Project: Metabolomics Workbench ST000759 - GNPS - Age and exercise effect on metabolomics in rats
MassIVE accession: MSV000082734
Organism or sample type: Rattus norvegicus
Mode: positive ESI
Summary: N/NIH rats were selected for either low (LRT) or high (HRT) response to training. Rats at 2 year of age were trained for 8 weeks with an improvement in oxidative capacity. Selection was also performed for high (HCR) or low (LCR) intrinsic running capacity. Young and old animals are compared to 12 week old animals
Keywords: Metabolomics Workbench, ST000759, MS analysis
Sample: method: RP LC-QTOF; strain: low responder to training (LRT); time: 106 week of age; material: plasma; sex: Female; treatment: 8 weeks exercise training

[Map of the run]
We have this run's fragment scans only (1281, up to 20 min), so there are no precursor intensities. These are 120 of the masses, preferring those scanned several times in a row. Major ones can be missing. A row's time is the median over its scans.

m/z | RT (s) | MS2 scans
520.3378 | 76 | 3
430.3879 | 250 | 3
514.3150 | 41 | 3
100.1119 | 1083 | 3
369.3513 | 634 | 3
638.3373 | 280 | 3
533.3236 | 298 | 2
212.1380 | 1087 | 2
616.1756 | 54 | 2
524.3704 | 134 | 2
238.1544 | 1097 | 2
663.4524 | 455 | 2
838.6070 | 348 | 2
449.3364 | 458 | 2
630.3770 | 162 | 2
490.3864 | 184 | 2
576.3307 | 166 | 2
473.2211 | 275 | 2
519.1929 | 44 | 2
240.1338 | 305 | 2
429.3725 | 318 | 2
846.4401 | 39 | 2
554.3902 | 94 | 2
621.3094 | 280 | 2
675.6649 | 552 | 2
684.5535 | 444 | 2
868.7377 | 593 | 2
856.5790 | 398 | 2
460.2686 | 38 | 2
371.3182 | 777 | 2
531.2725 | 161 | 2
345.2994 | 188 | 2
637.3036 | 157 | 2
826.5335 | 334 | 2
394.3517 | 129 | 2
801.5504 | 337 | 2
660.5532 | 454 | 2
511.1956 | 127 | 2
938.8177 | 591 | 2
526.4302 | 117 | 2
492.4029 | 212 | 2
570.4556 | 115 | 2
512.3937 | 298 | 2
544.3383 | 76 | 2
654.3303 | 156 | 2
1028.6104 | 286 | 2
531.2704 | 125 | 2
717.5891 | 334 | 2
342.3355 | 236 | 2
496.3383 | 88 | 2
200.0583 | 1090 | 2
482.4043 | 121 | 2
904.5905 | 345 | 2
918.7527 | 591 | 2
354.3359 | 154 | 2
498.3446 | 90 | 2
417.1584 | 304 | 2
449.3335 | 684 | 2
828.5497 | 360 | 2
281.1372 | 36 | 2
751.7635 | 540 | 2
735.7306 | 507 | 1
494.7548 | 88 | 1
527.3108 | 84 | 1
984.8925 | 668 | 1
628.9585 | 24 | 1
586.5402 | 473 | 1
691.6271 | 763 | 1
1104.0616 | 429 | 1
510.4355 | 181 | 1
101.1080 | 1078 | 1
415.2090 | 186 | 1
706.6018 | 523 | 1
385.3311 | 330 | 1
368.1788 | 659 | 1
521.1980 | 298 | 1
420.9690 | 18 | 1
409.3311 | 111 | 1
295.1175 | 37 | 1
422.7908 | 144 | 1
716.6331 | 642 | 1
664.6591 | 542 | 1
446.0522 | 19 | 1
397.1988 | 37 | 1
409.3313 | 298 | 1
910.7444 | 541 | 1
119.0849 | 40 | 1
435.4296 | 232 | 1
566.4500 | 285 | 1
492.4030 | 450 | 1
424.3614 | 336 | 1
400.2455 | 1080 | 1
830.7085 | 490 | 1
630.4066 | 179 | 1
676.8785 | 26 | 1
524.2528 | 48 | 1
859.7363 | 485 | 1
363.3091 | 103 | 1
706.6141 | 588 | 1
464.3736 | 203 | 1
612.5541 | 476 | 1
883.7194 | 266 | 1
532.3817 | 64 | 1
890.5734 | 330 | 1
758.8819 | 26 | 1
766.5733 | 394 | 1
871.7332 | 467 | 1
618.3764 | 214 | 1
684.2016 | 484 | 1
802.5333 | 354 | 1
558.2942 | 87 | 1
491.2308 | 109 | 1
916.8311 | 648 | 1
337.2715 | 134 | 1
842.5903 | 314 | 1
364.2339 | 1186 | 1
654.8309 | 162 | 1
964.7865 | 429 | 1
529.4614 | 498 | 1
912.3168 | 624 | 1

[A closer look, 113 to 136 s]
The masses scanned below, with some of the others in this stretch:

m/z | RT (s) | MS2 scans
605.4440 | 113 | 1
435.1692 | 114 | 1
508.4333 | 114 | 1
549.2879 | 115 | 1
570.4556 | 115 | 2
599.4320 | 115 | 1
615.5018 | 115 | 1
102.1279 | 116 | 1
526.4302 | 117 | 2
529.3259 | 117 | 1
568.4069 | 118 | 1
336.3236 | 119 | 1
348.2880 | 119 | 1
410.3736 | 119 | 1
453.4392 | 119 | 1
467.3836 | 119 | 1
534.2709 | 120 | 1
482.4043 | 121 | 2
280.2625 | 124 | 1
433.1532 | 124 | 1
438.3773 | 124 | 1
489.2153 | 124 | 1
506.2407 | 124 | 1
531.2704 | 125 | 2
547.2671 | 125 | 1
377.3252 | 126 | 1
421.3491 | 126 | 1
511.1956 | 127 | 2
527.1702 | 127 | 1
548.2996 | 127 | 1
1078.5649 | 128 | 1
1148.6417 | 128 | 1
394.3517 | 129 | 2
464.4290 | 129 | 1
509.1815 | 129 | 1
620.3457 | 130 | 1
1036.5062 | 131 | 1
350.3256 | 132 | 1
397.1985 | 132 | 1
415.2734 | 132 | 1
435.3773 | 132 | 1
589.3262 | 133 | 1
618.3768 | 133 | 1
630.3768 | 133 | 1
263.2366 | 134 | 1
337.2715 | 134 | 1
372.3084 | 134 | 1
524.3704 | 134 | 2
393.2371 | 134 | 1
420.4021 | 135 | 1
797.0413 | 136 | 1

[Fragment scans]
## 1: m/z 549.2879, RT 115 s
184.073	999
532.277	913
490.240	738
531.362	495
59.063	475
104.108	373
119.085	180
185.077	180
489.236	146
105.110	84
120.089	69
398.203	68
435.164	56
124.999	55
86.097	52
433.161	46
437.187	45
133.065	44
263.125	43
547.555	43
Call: Fragments with one fitting formula: 119.085 C9H11+, 104.108 C5H14NO+, 86.097 C5H12N+. No confident formula. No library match.

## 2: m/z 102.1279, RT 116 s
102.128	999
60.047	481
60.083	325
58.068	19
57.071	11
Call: Tentative composition C6H16N+.

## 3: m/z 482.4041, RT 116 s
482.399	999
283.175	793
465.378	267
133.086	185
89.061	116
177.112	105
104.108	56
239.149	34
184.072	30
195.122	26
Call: Mass differences fit NH3 to 465.378. Fragments with one fitting formula: 104.108 C5H14NO+. No confident formula. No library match.

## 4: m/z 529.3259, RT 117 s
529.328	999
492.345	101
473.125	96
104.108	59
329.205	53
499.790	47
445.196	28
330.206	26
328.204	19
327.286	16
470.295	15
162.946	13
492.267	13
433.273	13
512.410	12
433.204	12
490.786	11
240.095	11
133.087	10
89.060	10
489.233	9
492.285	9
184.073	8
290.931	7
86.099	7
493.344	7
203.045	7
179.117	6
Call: Tentative composition C26H51NaO7P+. This ion alone may not settle the call.

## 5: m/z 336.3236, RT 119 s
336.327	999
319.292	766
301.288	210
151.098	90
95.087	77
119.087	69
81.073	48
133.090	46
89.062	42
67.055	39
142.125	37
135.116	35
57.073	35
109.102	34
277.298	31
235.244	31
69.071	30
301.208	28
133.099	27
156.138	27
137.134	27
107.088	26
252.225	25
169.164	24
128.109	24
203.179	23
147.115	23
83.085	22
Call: Tentative composition C22H42NO+. This scan alone may not settle the call.

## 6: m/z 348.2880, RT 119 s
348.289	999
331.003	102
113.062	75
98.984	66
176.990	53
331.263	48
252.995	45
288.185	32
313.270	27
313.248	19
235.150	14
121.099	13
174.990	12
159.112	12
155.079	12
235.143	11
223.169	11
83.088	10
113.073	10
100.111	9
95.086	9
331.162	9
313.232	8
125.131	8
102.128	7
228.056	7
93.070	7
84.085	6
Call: Tentative composition C22H38NO2+.

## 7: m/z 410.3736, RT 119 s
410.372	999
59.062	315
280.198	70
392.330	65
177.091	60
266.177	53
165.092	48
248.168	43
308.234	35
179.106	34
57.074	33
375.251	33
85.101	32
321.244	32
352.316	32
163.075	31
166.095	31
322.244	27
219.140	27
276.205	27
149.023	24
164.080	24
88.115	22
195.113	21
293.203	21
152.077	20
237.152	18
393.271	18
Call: Fragments with one fitting formula: 165.092 C10H13O2+, 85.101 C6H13+. No confident formula. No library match.

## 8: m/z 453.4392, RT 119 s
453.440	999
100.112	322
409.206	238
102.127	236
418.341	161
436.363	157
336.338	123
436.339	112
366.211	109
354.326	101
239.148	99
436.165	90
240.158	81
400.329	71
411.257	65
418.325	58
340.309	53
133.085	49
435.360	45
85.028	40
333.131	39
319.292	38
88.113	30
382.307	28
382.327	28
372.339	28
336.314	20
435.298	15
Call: Fragments with one fitting formula: 102.127 C6H16N+, 100.112 C6H14N+, 88.113 C5H14N+, 85.028 C4H5O2+. No confident formula. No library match.

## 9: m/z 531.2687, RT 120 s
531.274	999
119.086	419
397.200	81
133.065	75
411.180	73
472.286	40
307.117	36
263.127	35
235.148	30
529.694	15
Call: Fragments with one fitting formula: 119.086 C9H11+. Candidate ion formulas, none certain: C28H39N2O8+ 0.24. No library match.

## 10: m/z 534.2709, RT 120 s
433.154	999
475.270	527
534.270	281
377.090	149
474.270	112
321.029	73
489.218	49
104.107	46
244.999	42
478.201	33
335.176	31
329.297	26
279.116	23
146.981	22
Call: Candidate ion formulas, none certain: C25H44NO9S+ 0.11. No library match.

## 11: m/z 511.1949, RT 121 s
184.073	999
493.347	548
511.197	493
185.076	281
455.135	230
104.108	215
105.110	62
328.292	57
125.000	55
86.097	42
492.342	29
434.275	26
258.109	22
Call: Mass differences fit C4H8 to 455.135. Fragments with one fitting formula: 104.108 C5H14NO+. No confident formula. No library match.

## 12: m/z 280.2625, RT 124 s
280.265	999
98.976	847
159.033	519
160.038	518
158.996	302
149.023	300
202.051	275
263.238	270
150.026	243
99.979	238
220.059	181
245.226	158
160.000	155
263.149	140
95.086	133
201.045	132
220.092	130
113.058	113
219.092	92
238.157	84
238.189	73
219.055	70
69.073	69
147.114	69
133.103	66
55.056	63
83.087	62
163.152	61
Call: Tentative composition C18H34NO+. This scan alone may not settle the call. Much of the strong signal is not assigned to this ion.

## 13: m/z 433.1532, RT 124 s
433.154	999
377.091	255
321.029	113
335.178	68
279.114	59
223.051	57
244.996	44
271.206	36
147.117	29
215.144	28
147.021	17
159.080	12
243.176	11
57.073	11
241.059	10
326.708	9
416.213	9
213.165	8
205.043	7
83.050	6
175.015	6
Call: Mass differences fit C4H8 to 377.091, H3PO4 to 335.178. Fragments with one fitting formula: 147.117 C11H15+. No confident formula. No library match.

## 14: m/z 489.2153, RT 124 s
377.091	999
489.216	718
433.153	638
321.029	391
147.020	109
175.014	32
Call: Tentative composition C23H39O7P2+. This ion alone may not settle the call. Confidence 0.80.
Assigned peaks: m/z 489.216 C23H39O7P2+ (precursor); m/z 433.153 C19H31O7P2+ (loss of C4H8); m/z 377.091 C15H23O7P2+; m/z 321.029 C11H15O7P2+; m/z 147.020 C5H8O3P+

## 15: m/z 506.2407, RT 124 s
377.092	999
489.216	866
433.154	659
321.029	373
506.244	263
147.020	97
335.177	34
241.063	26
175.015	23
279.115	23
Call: C23H42NO7P2+; most likely C23H38O7P2 as [M+NH4]+. No structure assigned. Confidence 0.81.
Assigned peaks: m/z 506.244 C23H42NO7P2+ (precursor); m/z 489.216 C23H39O7P2+ (loss of NH3); m/z 433.154 C19H31O7P2+ (loss of C4H11N); m/z 377.092 C15H23O7P2+; m/z 321.029 C11H15O7P2+; m/z 147.020 C5H8O3P+
Candidates for C23H38O7P2 [M+NH4]+, with the chance of each: CC(C)(C)c1cc(C(C)(C)C)c(OP2OCC3(CO2)COP(=O)(O)OC3)c(C(C)(C)C)c1 (in silico) (18%); other (82%)

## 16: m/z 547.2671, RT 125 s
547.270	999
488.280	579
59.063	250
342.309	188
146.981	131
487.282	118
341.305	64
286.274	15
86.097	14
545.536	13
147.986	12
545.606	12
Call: Tentative composition C25H45N2O7P2+. This ion alone may not settle the call.

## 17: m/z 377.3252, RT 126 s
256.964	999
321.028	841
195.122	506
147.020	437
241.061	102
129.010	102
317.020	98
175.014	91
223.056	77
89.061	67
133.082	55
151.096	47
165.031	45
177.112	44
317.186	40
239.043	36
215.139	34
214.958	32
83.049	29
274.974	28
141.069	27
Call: Tentative composition C21H45O5+.

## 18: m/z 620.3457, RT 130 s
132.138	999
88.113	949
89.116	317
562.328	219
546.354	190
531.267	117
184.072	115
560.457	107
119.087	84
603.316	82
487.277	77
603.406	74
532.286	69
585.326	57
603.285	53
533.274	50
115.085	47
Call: Fragments with one fitting formula: 132.138 C7H18NO+, 88.113 C5H14N+. No confident formula. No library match.

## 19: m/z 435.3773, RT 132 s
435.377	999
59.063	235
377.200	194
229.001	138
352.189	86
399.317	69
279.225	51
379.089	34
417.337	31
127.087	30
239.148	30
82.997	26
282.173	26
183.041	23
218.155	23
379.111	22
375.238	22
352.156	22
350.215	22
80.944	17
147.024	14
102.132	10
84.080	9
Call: The ion is C23H51N2O5+. This ion alone may not settle the call.

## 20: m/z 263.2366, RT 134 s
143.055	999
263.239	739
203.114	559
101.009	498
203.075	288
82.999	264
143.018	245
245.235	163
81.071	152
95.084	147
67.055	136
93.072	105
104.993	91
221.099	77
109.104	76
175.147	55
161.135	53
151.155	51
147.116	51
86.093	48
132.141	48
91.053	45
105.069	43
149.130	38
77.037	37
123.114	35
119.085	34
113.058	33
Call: Tentative composition C18H31O+. The call may need more than this one scan. Much of the strong signal is not assigned to this ion.

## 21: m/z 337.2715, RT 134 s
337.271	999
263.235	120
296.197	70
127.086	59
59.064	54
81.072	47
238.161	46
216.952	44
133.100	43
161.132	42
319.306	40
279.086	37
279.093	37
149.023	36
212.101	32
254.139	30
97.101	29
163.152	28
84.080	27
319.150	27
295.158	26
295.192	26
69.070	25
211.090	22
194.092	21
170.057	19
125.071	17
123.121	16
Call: Fragments with one fitting formula: 161.132 C12H17+, 97.101 C7H13+, 84.080 C5H10N+, 69.070 C5H9+. No confident formula. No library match.

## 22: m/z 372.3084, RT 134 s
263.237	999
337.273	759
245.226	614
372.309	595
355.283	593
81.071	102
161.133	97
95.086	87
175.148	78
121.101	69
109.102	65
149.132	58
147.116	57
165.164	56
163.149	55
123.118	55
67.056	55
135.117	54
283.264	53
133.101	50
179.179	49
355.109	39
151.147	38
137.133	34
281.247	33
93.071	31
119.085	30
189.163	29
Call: Lipid MG 18:2 (C21H38O4, [M+NH4]+); chains and positions are not fixed. Confidence 0.96.
Assigned peaks: m/z 372.309 C21H42NO4+ (precursor); m/z 355.283 C21H39O4+ (loss of NH3); m/z 337.273 C21H37O3+ (loss of H2O + NH3); m/z 283.264 C18H35O2+ (loss of C3H7NO2); m/z 263.237 C18H31O+; m/z 245.226 C18H29+; m/z 179.179 C13H23+; m/z 175.148 C13H19+; m/z 165.164 C12H21+; m/z 161.133 C12H17+; m/z 149.132 C11H17+; m/z 147.116 C11H15+; m/z 135.117 C10H15+; m/z 133.101 C10H13+; m/z 123.118 C9H15+; m/z 121.101 C9H13+; m/z 109.102 C8H13+; m/z 95.086 C7H11+

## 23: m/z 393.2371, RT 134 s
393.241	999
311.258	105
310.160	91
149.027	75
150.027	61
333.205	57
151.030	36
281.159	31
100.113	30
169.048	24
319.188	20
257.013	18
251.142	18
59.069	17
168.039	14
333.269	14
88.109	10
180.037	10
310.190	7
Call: Comes out with scan 22, and the two masses fit one molecule, C21H38O4, as [M+NH4]+ there and [M+K]+ here. The ion is then C21H38KO4+.

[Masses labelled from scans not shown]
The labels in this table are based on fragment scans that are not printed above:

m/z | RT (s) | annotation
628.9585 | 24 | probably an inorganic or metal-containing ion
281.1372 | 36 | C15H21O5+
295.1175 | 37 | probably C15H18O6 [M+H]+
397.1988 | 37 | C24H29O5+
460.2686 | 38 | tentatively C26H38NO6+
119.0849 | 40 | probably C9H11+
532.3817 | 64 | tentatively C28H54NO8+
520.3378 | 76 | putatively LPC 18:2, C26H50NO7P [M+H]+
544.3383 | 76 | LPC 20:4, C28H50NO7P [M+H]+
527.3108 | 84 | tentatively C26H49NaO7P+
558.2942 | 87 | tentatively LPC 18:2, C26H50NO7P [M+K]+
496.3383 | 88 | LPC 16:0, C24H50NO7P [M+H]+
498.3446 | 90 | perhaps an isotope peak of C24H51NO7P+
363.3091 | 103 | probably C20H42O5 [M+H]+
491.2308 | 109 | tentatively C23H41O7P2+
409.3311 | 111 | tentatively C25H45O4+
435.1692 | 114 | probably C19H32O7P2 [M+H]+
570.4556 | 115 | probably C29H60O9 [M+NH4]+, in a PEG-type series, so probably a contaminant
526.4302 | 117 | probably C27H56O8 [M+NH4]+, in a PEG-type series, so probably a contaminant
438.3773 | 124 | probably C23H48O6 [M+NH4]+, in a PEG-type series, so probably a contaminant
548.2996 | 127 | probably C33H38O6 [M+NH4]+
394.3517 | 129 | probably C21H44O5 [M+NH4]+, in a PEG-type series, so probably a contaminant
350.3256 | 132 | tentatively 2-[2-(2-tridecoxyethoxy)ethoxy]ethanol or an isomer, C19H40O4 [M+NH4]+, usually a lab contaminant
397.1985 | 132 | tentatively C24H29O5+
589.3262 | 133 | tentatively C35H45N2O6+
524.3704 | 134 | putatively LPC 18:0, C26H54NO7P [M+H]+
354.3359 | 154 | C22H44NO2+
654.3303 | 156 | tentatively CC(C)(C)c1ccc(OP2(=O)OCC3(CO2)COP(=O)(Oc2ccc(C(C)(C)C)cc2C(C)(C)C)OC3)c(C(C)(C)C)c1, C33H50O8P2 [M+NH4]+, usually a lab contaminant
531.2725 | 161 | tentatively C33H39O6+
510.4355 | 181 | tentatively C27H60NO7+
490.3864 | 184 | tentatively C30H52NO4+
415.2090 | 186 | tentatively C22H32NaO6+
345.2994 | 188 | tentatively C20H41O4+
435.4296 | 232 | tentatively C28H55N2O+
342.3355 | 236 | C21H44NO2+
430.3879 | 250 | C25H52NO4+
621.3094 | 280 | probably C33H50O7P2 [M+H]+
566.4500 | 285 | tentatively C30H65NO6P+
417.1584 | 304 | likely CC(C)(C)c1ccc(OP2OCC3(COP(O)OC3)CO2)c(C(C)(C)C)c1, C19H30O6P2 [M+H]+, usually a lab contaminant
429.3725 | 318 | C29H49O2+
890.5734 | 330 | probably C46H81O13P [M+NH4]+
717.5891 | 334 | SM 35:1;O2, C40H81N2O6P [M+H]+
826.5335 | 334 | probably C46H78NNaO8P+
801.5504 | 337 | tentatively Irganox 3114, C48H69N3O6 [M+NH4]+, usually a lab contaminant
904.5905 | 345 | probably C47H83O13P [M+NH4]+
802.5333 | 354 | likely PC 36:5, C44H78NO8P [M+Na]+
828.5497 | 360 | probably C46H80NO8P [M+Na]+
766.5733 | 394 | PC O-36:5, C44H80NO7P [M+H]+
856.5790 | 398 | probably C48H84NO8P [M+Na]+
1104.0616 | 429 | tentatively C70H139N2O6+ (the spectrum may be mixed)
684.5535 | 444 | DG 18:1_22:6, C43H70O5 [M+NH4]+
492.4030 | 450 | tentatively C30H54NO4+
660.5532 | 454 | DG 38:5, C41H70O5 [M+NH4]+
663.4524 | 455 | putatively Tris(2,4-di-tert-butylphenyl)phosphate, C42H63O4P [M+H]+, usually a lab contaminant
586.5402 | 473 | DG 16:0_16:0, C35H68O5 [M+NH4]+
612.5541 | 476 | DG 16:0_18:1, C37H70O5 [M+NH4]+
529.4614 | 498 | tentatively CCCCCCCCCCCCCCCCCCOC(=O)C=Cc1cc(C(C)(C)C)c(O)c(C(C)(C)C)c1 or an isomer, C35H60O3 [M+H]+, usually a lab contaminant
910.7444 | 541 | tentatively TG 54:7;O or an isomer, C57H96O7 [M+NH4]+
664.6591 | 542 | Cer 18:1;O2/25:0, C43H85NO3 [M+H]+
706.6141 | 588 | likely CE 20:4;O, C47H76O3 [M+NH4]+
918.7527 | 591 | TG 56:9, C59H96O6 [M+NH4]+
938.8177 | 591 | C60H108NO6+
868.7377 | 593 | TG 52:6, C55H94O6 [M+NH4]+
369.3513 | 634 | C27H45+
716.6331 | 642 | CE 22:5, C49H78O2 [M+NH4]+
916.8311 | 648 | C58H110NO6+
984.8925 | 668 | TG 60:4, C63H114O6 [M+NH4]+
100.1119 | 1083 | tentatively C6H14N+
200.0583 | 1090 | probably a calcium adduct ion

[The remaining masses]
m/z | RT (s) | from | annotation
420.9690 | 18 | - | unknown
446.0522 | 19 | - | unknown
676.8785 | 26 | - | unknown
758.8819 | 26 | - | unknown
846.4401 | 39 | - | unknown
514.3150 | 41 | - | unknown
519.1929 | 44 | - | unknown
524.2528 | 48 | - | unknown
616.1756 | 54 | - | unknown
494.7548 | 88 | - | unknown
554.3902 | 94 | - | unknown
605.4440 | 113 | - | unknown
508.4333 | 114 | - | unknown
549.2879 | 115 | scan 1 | unknown
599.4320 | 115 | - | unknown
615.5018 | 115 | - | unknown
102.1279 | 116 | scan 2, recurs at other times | tentatively C6H16N+ (perhaps background, or a peak's tail)
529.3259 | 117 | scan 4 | tentatively C26H51NaO7P+
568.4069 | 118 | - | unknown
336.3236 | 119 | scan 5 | tentatively C22H42NO+
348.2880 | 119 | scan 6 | tentatively C22H38NO2+
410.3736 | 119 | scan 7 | unknown
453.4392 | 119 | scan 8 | unknown
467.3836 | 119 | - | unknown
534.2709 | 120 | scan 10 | unknown
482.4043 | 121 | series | likely a PEG-type polymer or detergent, in a series 44.026 Da apart in neutral mass
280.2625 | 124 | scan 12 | tentatively C18H34NO+ (the spectrum may be mixed)
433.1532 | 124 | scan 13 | unknown
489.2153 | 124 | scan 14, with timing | probably [M+H]+ of the molecule that gives 506.2407 (C23H38O7P2)
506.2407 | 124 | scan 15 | probably C23H38O7P2 [M+NH4]+
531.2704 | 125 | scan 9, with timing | probably [M+H]+ of the molecule that gives 548.2996 (C33H38O6)
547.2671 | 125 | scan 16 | tentatively C25H45N2O7P2+
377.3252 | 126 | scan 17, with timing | probably [M+H]+ of the molecule that gives 394.3517 (C21H44O5), in a PEG-type series, so probably a contaminant
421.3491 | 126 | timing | probably [M+H]+ of the molecule that gives 438.3773 (C23H48O6), in a PEG-type series, so probably a contaminant
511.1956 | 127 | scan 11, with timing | probably [M+Na]+ of the molecule that gives 506.2407 (C23H38O7P2)
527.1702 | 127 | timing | probably [M+K]+ of the molecule that gives 506.2407 (C23H38O7P2)
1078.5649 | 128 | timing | probably [2M+NH4]+ of the molecule that gives 548.2996 (C33H38O6)
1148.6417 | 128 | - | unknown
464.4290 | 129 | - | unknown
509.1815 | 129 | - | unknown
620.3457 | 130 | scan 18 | unknown
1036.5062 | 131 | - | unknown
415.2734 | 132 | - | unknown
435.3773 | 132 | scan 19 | probably C23H51N2O5+
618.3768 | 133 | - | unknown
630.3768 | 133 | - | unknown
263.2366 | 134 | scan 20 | tentatively C18H31O+ (the spectrum may be mixed)
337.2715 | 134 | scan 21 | unknown
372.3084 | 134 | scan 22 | MG 18:2, C21H38O4 [M+NH4]+
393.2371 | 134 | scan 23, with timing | probably [M+K]+ of the molecule that gives 372.3084 (MG 18:2)
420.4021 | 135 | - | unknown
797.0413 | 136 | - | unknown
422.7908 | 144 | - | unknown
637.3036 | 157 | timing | probably [M+H]+ of the molecule that gives 654.3303 (C33H50O8P2), usually a lab contaminant
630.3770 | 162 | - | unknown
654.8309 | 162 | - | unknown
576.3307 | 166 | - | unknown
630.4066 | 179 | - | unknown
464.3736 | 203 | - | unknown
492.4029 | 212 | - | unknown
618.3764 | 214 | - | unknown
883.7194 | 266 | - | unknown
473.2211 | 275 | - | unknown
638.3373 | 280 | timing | probably [M+NH4]+ of the molecule that gives 621.3094 (C33H50O7P2)
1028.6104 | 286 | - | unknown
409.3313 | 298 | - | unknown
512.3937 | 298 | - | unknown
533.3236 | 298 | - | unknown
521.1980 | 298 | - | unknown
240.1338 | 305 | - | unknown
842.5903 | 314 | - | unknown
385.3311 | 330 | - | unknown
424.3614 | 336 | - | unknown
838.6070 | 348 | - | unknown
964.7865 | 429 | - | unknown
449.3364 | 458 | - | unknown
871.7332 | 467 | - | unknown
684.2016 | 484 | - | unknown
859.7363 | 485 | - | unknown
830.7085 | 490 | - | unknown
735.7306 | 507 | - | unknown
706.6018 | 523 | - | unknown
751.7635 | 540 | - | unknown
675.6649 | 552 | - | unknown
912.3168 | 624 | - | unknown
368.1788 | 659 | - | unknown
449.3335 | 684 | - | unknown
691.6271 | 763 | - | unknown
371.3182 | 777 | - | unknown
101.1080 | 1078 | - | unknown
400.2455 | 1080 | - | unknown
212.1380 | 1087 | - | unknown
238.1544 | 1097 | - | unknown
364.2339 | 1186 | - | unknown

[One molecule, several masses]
- At 124 s, 2 masses probably come from one molecule, C23H48O6, in a PEG-type series, so probably a contaminant: 438.3773 [M+NH4]+ and 421.3491 [M+H]+.
- At 124 s, 4 masses probably come from one molecule, C23H38O7P2: 506.2407 [M+NH4]+, 489.2153 [M+H]+, 511.1956 [M+Na]+ and 527.1702 [M+K]+.
- At 127 s, 3 masses probably come from one molecule, C33H38O6: 548.2996 [M+NH4]+, 531.2704 [M+H]+ and 1078.5649 [2M+NH4]+.
- At 129 s, 2 masses probably come from one molecule, C21H44O5, in a PEG-type series, so probably a contaminant: 394.3517 [M+NH4]+ and 377.3252 [M+H]+.
- At 134 s, 2 masses probably come from one molecule, MG 18:2 (C21H38O4): 372.3084 [M+NH4]+ and 393.2371 [M+K]+.
- At 156 s, 2 masses probably come from one molecule, tentatively CC(C)(C)c1ccc(OP2(=O)OCC3(CO2)COP(=O)(Oc2ccc(C(C)(C)C)cc2C(C)(C)C)OC3)c(C(C)(C)C)c1 (C33H50O8P2), usually a lab contaminant: 654.3303 [M+NH4]+ and 637.3036 [M+H]+.
- At 280 s, 2 masses probably come from one molecule, C33H50O7P2: 621.3094 [M+H]+ and 638.3373 [M+NH4]+.